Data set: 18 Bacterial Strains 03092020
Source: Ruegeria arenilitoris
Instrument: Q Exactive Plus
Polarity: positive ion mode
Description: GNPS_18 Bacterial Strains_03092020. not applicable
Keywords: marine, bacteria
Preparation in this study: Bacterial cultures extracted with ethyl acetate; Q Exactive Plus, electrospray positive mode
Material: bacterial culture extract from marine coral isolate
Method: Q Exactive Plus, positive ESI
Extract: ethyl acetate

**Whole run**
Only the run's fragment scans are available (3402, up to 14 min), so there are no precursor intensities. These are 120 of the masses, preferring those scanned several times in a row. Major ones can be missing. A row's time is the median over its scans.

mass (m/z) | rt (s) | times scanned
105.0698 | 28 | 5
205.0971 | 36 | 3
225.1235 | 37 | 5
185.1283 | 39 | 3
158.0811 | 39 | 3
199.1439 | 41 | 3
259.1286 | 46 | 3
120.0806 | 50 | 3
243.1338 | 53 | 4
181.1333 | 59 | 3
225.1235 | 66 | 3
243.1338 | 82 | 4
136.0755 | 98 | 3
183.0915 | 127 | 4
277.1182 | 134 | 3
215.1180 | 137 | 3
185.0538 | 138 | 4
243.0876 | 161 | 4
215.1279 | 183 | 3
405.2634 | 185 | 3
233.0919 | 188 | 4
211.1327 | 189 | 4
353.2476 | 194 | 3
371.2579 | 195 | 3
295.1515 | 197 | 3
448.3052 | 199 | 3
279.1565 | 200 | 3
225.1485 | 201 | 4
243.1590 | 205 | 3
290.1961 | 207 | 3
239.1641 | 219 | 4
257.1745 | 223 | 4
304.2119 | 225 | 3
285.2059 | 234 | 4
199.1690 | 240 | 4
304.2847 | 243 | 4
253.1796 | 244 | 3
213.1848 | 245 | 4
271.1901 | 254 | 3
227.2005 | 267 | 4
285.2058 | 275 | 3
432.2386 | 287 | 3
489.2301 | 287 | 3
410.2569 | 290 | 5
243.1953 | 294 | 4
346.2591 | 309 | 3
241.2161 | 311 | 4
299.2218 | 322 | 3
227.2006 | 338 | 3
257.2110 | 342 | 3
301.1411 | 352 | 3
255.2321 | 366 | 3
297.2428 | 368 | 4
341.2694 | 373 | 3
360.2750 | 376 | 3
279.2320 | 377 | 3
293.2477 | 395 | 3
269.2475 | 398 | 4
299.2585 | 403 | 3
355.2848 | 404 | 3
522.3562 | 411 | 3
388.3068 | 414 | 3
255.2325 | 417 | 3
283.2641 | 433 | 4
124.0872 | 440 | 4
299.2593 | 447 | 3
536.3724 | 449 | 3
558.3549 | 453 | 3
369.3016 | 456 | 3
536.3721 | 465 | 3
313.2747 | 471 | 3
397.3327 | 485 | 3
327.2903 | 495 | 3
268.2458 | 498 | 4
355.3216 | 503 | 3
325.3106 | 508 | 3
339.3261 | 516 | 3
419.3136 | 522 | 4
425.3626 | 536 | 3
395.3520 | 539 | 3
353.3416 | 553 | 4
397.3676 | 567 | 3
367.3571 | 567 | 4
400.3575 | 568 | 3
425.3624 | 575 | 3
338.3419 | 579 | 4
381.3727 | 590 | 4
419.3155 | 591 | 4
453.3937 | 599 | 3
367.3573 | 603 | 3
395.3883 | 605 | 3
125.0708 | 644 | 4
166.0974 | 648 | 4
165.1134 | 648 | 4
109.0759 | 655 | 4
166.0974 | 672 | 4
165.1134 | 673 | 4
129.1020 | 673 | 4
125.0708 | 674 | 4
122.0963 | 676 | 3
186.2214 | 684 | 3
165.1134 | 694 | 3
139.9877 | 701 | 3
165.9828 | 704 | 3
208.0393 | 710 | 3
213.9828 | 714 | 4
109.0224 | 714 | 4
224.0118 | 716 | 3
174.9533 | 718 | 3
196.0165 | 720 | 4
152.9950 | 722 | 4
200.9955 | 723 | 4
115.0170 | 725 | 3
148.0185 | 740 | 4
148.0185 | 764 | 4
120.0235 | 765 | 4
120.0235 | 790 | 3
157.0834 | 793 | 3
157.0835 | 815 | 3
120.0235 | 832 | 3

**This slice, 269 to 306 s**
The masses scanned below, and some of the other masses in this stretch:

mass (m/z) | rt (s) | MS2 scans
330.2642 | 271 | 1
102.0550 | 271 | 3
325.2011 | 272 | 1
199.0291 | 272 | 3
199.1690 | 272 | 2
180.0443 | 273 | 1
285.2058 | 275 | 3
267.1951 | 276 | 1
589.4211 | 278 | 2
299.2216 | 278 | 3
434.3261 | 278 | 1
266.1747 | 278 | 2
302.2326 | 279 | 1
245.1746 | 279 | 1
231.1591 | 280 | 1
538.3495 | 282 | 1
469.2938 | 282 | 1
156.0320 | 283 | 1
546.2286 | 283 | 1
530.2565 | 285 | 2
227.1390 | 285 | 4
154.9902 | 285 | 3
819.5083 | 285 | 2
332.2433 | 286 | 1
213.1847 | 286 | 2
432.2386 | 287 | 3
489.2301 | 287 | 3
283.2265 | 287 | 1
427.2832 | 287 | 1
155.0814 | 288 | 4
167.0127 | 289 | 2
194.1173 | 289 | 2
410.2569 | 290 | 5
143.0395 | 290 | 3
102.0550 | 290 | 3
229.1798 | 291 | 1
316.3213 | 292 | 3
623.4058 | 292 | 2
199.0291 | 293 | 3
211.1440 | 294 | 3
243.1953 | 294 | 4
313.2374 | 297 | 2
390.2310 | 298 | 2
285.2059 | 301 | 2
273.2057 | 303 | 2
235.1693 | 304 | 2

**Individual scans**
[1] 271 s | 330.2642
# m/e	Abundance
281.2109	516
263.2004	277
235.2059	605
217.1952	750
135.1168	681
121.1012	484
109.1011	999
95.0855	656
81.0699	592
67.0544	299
The ion is C18H36NO4+.
Peak assignments:
- 67.0544 = C5H7+
- 81.0699 = C6H9+
- 95.0855 = C7H11+
- 109.1011 = C8H13+
- 121.1012 = C9H13+
- 135.1168 = C10H15+
- 217.1952 = C16H25+
- 235.2059 = C16H27O+
- 263.2004 = C17H27O2+
- 281.2109 = C17H29O3+

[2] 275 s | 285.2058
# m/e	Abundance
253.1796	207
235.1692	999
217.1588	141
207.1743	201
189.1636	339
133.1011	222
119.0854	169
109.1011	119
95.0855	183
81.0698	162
Ion C16H29O4+, likely [M+H]+ of C16H28O4; structure open.
Peak assignments:
- 81.0698 = C6H9+
- 95.0855 = C7H11+
- 109.1011 = C8H13+
- 119.0854 = C9H11+
- 133.1011 = C10H13+
- 189.1636 = C14H21+
- 207.1743 = C14H23O+
- 217.1588 = C15H21O+
- 235.1692 = C15H23O2+
- 253.1796 = C15H25O3+

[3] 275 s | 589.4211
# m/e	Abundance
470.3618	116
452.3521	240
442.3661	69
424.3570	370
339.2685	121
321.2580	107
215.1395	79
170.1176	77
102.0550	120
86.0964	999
The ion is C34H57N2O6+. Class: Steroids and steroid derivatives.
Peak assignments:
- 86.0964 = C5H12N+
- 102.0550 = C4H8NO2+
- 170.1176 = C9H16NO2+
- 215.1395 = C10H19N2O3+
- 321.2580 = C24H33+
- 339.2685 = C24H35O+
- 424.3570 = C29H46NO+
- 452.3521 = C30H46NO2+
- 470.3618 = C30H48NO3+

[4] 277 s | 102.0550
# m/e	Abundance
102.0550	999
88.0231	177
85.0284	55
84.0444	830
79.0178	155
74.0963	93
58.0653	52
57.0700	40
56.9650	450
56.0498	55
The ion is C4H8NO2+.

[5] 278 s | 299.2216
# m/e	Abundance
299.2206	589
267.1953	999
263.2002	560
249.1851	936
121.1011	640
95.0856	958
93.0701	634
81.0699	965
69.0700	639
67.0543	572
The ion is C17H31O4+.
Peak assignments:
- 67.0543 = C5H7+
- 69.0700 = C5H9+
- 81.0699 = C6H9+
- 93.0701 = C7H9+
- 95.0856 = C7H11+
- 121.1011 = C9H13+
- 249.1851 = C16H25O2+
- 263.2002 = C17H27O2+
- 267.1953 = C16H27O3+
- 299.2206 = precursor

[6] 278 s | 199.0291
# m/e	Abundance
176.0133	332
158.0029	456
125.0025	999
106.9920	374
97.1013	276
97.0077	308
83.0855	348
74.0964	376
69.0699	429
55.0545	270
Low-mass fragments fit 55.0545 C4H7+.

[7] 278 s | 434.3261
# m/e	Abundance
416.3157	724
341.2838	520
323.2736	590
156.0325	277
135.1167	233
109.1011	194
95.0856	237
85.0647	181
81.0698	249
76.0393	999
Neutral formula C26H43NO4 ([M+H]+); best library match Glycolithocholic acid, SMILES CC(CCC(=O)NCC(=O)O)C1CCC2C3CCC4CC(O)CCC4(C)C3CCC12C. Regioisomers cannot be ruled out by MS2. Class: Steroids and steroid derivatives.
Peak assignments:
- 76.0393 = C2H6NO2+
- 81.0698 = C6H9+
- 85.0647 = C5H9O+
- 95.0856 = C7H11+
- 109.1011 = C8H13+
- 135.1167 = C10H15+
- 323.2736 = C24H35+
- 341.2838 = C24H37O+
- 416.3157 = C26H42NO3+

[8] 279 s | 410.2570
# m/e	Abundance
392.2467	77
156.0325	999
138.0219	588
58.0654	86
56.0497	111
Ion C19H40NO6S+, likely [M+H]+ of C19H39NO6S; structure open.
Peak assignments:
- 56.0497 = C3H6N+
- 58.0654 = C3H8N+
- 138.0219 = C3H8NO3S+
- 156.0325 = C3H10NO4S+
- 392.2467 = C19H38NO5S+

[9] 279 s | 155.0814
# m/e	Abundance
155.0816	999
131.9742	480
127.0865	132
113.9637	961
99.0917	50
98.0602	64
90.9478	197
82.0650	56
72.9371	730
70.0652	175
The ion is C7H11N2O2+. Much of the strong signal is not assigned to this ion.

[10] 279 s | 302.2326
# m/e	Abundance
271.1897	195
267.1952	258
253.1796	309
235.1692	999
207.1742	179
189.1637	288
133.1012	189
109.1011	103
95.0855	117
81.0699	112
Comes out with scan 2, and together they fit one molecule, C16H28O4, as [M+H]+ there and [M+NH4]+ here. So this ion is probably C16H32NO4+.
Peak assignments:
- 81.0699 = C6H9+
- 95.0855 = C7H11+
- 109.1011 = C8H13+
- 133.1012 = C10H13+
- 189.1637 = C14H21+
- 207.1742 = C14H23O+
- 235.1692 = C15H23O2+
- 253.1796 = C15H25O3+
- 267.1952 = C16H27O3+
- 271.1897 = C15H27O4+

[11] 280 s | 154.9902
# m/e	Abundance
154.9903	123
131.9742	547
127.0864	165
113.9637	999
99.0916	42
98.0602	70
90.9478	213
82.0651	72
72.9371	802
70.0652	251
Likely iron adduct ion: FeC4H7N2O+.

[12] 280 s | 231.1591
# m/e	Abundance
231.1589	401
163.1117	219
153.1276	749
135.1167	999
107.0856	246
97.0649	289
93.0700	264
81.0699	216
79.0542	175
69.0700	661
The ion is C12H23O4+.
Peak assignments:
- 69.0700 = C5H9+
- 79.0542 = C6H7+
- 81.0699 = C6H9+
- 93.0700 = C7H9+
- 97.0649 = C6H9O+
- 107.0856 = C8H11+
- 135.1167 = C10H15+
- 153.1276 = C10H17O+
- 163.1117 = C11H15O+
- 231.1589 = precursor

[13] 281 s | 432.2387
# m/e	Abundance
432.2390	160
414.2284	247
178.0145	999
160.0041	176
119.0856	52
Comes out with scan 8, and the two masses fit one molecule, C19H39NO6S, as [M+H]+ there and [M+Na]+ here. That would make the ion C19H39NNaO6S+.
Peak assignments:
- 119.0856 = C9H11+
- 160.0041 = C3H7NNaO3S+
- 414.2284 = C19H37NNaO5S+
- 432.2390 = precursor

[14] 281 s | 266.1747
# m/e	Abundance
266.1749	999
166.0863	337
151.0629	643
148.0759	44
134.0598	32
Ion C15H24NO3+, likely [M+H]+ of C15H23NO3; structure open. Class: Benzene and substituted derivatives.
Possible structures for C15H23NO3 [M+H]+ (probability):
- 2-butoxyethyl 4-(dimethylamino)benzoate, CCCCOCCOC(=O)c1ccc(N(C)C)cc1, p=46%
- 6-hydroxyhexyl 4-(dimethylamino)benzoate, CN(C)c1ccc(C(=O)OCCCCCCO)cc1, p=23%
- not listed, p=31%
Peak assignments:
- 134.0598 = C8H8NO+
- 148.0759 = C9H10NO+
- 151.0629 = C8H9NO2+•
- 166.0863 = C9H12NO2+
- 266.1749 = precursor

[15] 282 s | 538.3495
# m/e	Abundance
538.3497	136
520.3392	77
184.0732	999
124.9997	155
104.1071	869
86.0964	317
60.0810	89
Lipid LPC 18:1;O (C26H52NO8P, [M+H]+); chains and positions are not fixed.
Peak assignments:
- 60.0810 = C3H10N+
- 86.0964 = C5H12N+
- 104.1071 = C5H14NO+
- 124.9997 = C2H6O4P+
- 184.0732 = C5H15NO4P+
- 520.3392 = C26H51NO7P+
- 538.3497 = precursor

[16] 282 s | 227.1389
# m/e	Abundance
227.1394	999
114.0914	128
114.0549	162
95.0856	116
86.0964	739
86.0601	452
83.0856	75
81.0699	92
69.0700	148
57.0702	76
Tentatively cyclo(L-Leu-L-4-Hyp), CC(C)CC1NC(=O)C2CC(O)CN2C1=O or a related isomer (C11H18N2O3, [M+H]+). Class: Carboxylic acids and derivatives.
Possible structures for C11H18N2O3 [M+H]+ (probability):
- cyclo(L-Leu-L-4-Hyp), CC(C)CC1NC(=O)C2CC(O)CN2C1=O, p=11%
- CC(C)CC1NC(=O)C2C(O)CCN2C1=O, p=6%
- CCC(C)C1NC(=O)C2CC(O)CN2C1=O, p=5%
- CCC(C)C1NC(=O)C2C(O)CCN2C1=O, p=5%
- not listed, p=73%
Peak assignments:
- 57.0702 = C4H9+
- 69.0700 = C5H9+
- 81.0699 = C6H9+
- 83.0856 = C6H11+
- 86.0601 = C4H8NO+
- 86.0964 = C5H12N+
- 95.0856 = C7H11+
- 114.0549 = C5H8NO2+
- 114.0914 = C6H12NO+
- 227.1394 = precursor

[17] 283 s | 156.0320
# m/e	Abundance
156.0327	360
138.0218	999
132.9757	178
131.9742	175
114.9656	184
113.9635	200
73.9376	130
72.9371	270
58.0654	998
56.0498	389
Ion C3H10NO4S+, likely [M+H]+ of C3H9NO4S; structure open. Class: Organic sulfonic acids and derivatives.
Possible structures for C3H9NO4S [M+H]+ (probability):
- Cysteinolic acid, NC(CO)CS(=O)(=O)O, p=13%
- CNC(O)CS(=O)(=O)O (in silico), p=5%
- 2-[hydroxy(methyl)amino]ethanesulfonic acid, CN(O)CCS(=O)(=O)O, p=4%
- 3-amino-2-hydroxypropane-1-sulfonic acid, NCC(O)CS(=O)(=O)O, p=3%
- not listed, p=75%
Peak assignments:
- 56.0498 = C3H6N+
- 58.0654 = C3H8N+
- 138.0218 = C3H8NO3S+
- 156.0327 = precursor

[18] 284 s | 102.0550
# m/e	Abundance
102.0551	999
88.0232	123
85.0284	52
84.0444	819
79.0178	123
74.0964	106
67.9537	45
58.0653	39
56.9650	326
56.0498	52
The ion is C4H8NO2+.
Peak assignments:
- 56.0498 = C3H6N+
- 58.0653 = C3H8N+
- 84.0444 = C4H6NO+
- 85.0284 = C4H5O2+
- 102.0551 = precursor

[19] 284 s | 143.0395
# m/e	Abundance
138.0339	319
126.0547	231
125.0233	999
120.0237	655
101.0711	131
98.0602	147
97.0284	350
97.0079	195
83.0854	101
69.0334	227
Low-mass fragments fit 98.0602 C5H8NO+.

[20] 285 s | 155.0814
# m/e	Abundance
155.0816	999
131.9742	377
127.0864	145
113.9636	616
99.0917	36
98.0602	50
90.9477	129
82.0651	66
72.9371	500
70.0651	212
The ion is C7H11N2O2+. Much of the strong signal is not assigned to this ion.

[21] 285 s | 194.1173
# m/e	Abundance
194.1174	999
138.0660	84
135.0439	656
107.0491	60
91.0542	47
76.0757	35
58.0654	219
Tentatively (4-carboxyphenyl)methyl-trimethylazanium, C[N+](C)(C)Cc1ccc(C(=O)O)cc1 or a related isomer (C11H16NO2, [M]+).
Possible structures for C11H16NO2 [M]+ (probability):
- (4-carboxyphenyl)methyl-trimethylazanium, C[N+](C)(C)Cc1ccc(C(=O)O)cc1, p=34%
- (3-carboxyphenyl)methyl-trimethylazanium, C[N+](C)(C)Cc1cccc(C(=O)O)c1, p=6%
- not listed, p=60%
Peak assignments:
- 58.0654 = C3H8N+
- 76.0757 = C3H10NO+
- 91.0542 = C7H7+
- 107.0491 = C7H7O+
- 135.0439 = C8H7O2+
- 194.1174 = precursor

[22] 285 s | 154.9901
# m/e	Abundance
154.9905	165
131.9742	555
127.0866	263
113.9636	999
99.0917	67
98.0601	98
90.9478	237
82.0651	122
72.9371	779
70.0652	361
Likely iron adduct ion: FeC4H7N2O+.

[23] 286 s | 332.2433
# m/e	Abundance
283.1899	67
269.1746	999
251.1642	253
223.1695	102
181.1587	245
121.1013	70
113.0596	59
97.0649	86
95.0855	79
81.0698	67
Ion C17H34NO5+, likely [M+NH4]+ of C17H30O5; structure open.
Peak assignments:
- 81.0698 = C6H9+
- 95.0855 = C7H11+
- 97.0649 = C6H9O+
- 113.0596 = C6H9O2+
- 121.1013 = C9H13+
- 181.1587 = C12H21O+
- 223.1695 = C14H23O2+
- 251.1642 = C15H23O3+
- 269.1746 = C15H25O4+
- 283.1899 = C16H27O4+

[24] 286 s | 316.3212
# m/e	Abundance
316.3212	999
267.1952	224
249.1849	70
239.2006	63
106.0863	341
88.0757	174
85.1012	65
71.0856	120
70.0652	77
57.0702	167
The ion is C19H42NO2+.
Peak assignments:
- 57.0702 = C4H9+
- 71.0856 = C5H11+
- 85.1012 = C6H13+
- 316.3212 = precursor

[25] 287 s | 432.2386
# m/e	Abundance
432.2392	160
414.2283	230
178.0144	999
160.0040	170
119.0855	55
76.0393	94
Comes out with scan 8, and together they fit one molecule, C19H39NO6S, as [M+H]+ there and [M+Na]+ here. The ion is then C19H39NNaO6S+.
Peak assignments:
- 76.0393 = C2H6NO2+
- 119.0855 = C9H11+
- 414.2283 = C19H37NNaO5S+
- 432.2392 = precursor

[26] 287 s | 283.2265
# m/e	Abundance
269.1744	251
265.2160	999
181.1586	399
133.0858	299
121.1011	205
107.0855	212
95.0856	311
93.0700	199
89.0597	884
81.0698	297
The ion is C17H31O3+.
Peak assignments:
- 81.0698 = C6H9+
- 93.0700 = C7H9+
- 95.0856 = C7H11+
- 107.0855 = C8H11+
- 121.1011 = C9H13+
- 181.1586 = C12H21O+
- 265.2160 = C17H29O2+

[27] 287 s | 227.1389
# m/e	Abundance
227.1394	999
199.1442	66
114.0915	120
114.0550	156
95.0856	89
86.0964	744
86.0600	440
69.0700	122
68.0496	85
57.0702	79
Tentatively cyclo(L-Leu-L-4-Hyp), CC(C)CC1NC(=O)C2CC(O)CN2C1=O or a related isomer (C11H18N2O3, [M+H]+). Class: Carboxylic acids and derivatives.
Possible structures for C11H18N2O3 [M+H]+ (probability):
- cyclo(L-Leu-L-4-Hyp), CC(C)CC1NC(=O)C2CC(O)CN2C1=O, p=11%
- CC(C)CC1NC(=O)C2C(O)CCN2C1=O, p=6%
- CCC(C)C1NC(=O)C2CC(O)CN2C1=O, p=5%
- CCC(C)C1NC(=O)C2C(O)CCN2C1=O, p=5%
- not listed, p=73%
Peak assignments:
- 57.0702 = C4H9+
- 68.0496 = C4H6N+
- 69.0700 = C5H9+
- 86.0600 = C4H8NO+
- 86.0964 = C5H12N+
- 95.0856 = C7H11+
- 114.0550 = C5H8NO2+
- 114.0915 = C6H12NO+
- 199.1442 = C10H19N2O2+
- 227.1394 = precursor

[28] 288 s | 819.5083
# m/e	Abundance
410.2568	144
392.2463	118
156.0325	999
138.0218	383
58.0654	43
Appears at about the same time as scan 8, and together they fit one molecule, C19H39NO6S, as [M+H]+ there and [2M+H]+ here. The ion is then C38H79N2O12S2+.
Peak assignments:
- 58.0654 = C3H8N+
- 138.0218 = C3H8NO3S+
- 156.0325 = C3H10NO4S+
- 392.2463 = C19H38NO5S+

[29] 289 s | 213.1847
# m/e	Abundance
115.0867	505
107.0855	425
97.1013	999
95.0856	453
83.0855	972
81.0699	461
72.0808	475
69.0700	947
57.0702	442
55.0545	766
Low-mass fragments fit 97.1013 C7H13+, 95.0856 C7H11+, 83.0855 C6H11+, 81.0699 C6H9+, 69.0700 C5H9+, 57.0702 C4H9+, 55.0545 C4H7+.

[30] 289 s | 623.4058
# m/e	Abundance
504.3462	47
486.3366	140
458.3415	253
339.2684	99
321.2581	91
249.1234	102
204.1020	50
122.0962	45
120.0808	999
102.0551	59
The ion is C37H55N2O6+. Class: Steroids and steroid derivatives.
Peak assignments:
- 102.0551 = C4H8NO2+
- 120.0808 = C8H10N+
- 122.0962 = C8H12N+
- 204.1020 = C12H14NO2+
- 249.1234 = C13H17N2O3+
- 321.2581 = C24H33+
- 339.2684 = C24H35O+
- 458.3415 = C32H44NO+
- 486.3366 = C33H44NO2+
- 504.3462 = C33H46NO3+

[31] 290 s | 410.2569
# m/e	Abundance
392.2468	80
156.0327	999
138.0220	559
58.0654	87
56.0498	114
Ion C19H40NO6S+, likely [M+H]+ of C19H39NO6S; structure open.
Peak assignments:
- 56.0498 = C3H6N+
- 58.0654 = C3H8N+
- 138.0220 = C3H8NO3S+
- 156.0327 = C3H10NO4S+
- 392.2468 = C19H38NO5S+

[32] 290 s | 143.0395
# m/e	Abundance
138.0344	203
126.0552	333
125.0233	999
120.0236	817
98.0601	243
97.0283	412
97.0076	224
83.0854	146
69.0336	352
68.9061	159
Low-mass fragments fit 98.0601 C5H8NO+, 69.0336 C4H5O+.

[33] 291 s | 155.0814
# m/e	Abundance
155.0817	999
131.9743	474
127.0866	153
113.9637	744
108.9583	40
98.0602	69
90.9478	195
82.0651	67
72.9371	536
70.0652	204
The ion is C7H11N2O2+. Much of the strong signal is not assigned to this ion.

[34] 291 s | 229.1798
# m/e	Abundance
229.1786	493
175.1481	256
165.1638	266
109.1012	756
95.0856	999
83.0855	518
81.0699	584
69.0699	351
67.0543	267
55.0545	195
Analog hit: FA 18:2;O | [M+H]+ | delta -68.0626 | -C5H8. So [M+H]+ of C13H24O3. The link is tentative.
Peak assignments:
- 55.0545 = C4H7+
- 67.0543 = C5H7+
- 69.0699 = C5H9+
- 81.0699 = C6H9+
- 83.0855 = C6H11+
- 95.0856 = C7H11+
- 109.1012 = C8H13+
- 175.1481 = C13H19+
- 229.1786 = precursor

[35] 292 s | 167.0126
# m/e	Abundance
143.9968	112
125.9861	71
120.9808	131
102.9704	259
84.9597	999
Reads as inorganic or metal-containing ion.

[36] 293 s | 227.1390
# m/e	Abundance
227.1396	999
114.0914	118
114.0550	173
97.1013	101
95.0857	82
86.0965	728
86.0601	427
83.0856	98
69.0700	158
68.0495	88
Tentatively cyclo(L-Leu-L-4-Hyp), CC(C)CC1NC(=O)C2CC(O)CN2C1=O or a related isomer (C11H18N2O3, [M+H]+). Class: Carboxylic acids and derivatives.
Possible structures for C11H18N2O3 [M+H]+ (probability):
- cyclo(L-Leu-L-4-Hyp), CC(C)CC1NC(=O)C2CC(O)CN2C1=O, p=11%
- CC(C)CC1NC(=O)C2C(O)CCN2C1=O, p=6%
- CCC(C)C1NC(=O)C2CC(O)CN2C1=O, p=5%
- CCC(C)C1NC(=O)C2C(O)CCN2C1=O, p=5%
- not listed, p=73%
Peak assignments:
- 68.0495 = C4H6N+
- 69.0700 = C5H9+
- 83.0856 = C6H11+
- 86.0601 = C4H8NO+
- 86.0965 = C5H12N+
- 95.0857 = C7H11+
- 97.1013 = C7H13+
- 114.0550 = C5H8NO2+
- 114.0914 = C6H12NO+
- 227.1396 = precursor

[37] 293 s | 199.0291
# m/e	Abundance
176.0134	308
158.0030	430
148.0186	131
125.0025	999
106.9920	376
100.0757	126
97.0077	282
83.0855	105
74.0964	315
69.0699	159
Unassigned.

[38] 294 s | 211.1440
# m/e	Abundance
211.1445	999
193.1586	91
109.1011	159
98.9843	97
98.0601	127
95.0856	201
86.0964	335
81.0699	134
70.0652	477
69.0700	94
[M+H]+ of C11H18N2O2; probably Cyclo(proline-leucine), CC(C)CC1NC(=O)C2CCCN2C1=O or a near isomer. Class: Carboxylic acids and derivatives.
Peak assignments:
- 69.0700 = C5H9+
- 70.0652 = C4H8N+
- 81.0699 = C6H9+
- 86.0964 = C5H12N+
- 95.0856 = C7H11+
- 98.0601 = C5H8NO+
- 109.1011 = C8H13+
- 211.1445 = precursor

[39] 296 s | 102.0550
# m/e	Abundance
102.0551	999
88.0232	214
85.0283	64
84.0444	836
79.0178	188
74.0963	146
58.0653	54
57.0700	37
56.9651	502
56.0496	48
The ion is C4H8NO2+.

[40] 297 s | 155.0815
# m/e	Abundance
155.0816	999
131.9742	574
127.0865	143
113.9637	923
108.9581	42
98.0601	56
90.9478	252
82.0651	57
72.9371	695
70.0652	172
The ion is C7H11N2O2+. Much of the strong signal is not assigned to this ion.

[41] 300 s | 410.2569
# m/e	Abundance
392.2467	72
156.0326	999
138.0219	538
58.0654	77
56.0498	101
Ion C19H40NO6S+, likely [M+H]+ of C19H39NO6S; structure open.
Peak assignments:
- 56.0498 = C3H6N+
- 58.0654 = C3H8N+
- 138.0219 = C3H8NO3S+
- 156.0326 = C3H10NO4S+
- 392.2467 = C19H38NO5S+

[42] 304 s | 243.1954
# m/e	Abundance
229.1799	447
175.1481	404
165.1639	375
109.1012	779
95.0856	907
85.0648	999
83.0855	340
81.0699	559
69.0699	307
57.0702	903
Ion C14H27O3+, likely [M+H]+ of C14H26O3; structure open.
Possible structures for C14H26O3 [M+H]+ (probability):
- methyl 11-oxotridecanoate, CCC(=O)CCCCCCCCCC(=O)OC, p=13%
- not listed, p=87%
Peak assignments:
- 57.0702 = C4H9+
- 69.0699 = C5H9+
- 81.0699 = C6H9+
- 83.0855 = C6H11+
- 85.0648 = C5H9O+
- 95.0856 = C7H11+
- 109.1012 = C8H13+
- 165.1639 = C12H21+
- 175.1481 = C13H19+
- 229.1799 = C13H25O3+

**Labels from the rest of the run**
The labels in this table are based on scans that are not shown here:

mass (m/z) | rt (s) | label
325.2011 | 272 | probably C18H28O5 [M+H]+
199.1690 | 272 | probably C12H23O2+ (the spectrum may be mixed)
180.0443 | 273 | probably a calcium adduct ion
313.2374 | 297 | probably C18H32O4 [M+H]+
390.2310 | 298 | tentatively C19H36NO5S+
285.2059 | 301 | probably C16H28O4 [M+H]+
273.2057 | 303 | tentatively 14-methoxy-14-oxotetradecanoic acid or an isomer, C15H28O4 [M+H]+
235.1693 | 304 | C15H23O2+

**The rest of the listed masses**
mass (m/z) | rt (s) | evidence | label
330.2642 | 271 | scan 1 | C18H36NO4+
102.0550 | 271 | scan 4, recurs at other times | probably C4H8NO2+ (perhaps background, or a peak's tail)
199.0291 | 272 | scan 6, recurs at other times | unknown (perhaps background, or a peak's tail)
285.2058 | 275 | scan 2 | probably C16H28O4 [M+H]+
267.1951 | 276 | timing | probably [M+H-H2O]+ of the molecule that gives 285.2058 (C16H28O4)
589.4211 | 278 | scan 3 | C34H57N2O6+
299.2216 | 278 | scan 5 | C17H31O4+
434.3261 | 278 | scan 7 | putatively Glycolithocholic acid, C26H43NO4 [M+H]+
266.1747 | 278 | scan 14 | probably C15H23NO3 [M+H]+
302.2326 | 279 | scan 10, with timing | probably [M+NH4]+ of the molecule that gives 285.2058 (C16H28O4)
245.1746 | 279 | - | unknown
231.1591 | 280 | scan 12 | C12H23O4+
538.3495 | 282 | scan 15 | LPC 18:1;O, C26H52NO8P [M+H]+
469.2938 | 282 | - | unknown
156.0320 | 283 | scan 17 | probably C3H9NO4S [M+H]+
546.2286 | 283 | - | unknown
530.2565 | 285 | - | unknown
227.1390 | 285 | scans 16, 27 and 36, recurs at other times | tentatively cyclo(L-Leu-L-4-Hyp) or an isomer, C11H18N2O3 [M+H]+ (perhaps background, or a peak's tail)
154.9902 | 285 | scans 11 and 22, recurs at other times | probably an iron adduct ion (perhaps background, or a peak's tail)
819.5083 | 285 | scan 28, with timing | probably [2M+H]+ of the molecule that gives 410.2569 (C19H39NO6S)
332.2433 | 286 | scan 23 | probably C17H30O5 [M+NH4]+
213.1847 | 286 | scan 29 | unknown
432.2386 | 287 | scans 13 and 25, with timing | probably [M+Na]+ of the molecule that gives 410.2569 (C19H39NO6S)
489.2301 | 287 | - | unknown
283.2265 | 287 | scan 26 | C17H31O3+
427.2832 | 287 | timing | probably [M+NH4]+ of the molecule that gives 410.2569 (C19H39NO6S)
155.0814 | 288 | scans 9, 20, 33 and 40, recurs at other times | probably C7H11N2O2+ (the spectrum may be mixed) (perhaps background, or a peak's tail)
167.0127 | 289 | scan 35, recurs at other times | probably an inorganic or metal-containing ion (perhaps background, or a peak's tail)
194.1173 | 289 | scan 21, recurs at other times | tentatively (4-carboxyphenyl)methyl-trimethylazanium or an isomer, C11H16NO2 [M]+, usually a lab contaminant (perhaps background, or a peak's tail)
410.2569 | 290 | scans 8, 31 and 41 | probably C19H39NO6S [M+H]+
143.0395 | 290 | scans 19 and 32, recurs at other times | unknown (perhaps background, or a peak's tail)
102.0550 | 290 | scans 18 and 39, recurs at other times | C4H8NO2+ (perhaps background, or a peak's tail)
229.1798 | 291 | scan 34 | probably C13H24O3 [M+H]+
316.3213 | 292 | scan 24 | C19H42NO2+
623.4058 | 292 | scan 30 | C37H55N2O6+
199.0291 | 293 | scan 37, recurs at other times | unknown (perhaps background, or a peak's tail)
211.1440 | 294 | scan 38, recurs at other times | likely Cyclo(proline-leucine) or an isomer, C11H18N2O2 [M+H]+ (perhaps background, or a peak's tail)
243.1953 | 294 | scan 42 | probably C14H26O3 [M+H]+

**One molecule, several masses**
- At 275 s, 3 masses probably come from one molecule, C16H28O4: 285.2058 [M+H]+, 302.2326 [M+NH4]+ and 267.1951 [M+H-H2O]+.
- At 290 s, 4 masses probably come from one molecule, C19H39NO6S: 410.2569 [M+H]+, 432.2386 [M+Na]+, 427.2832 [M+NH4]+ and 819.5083 [2M+H]+.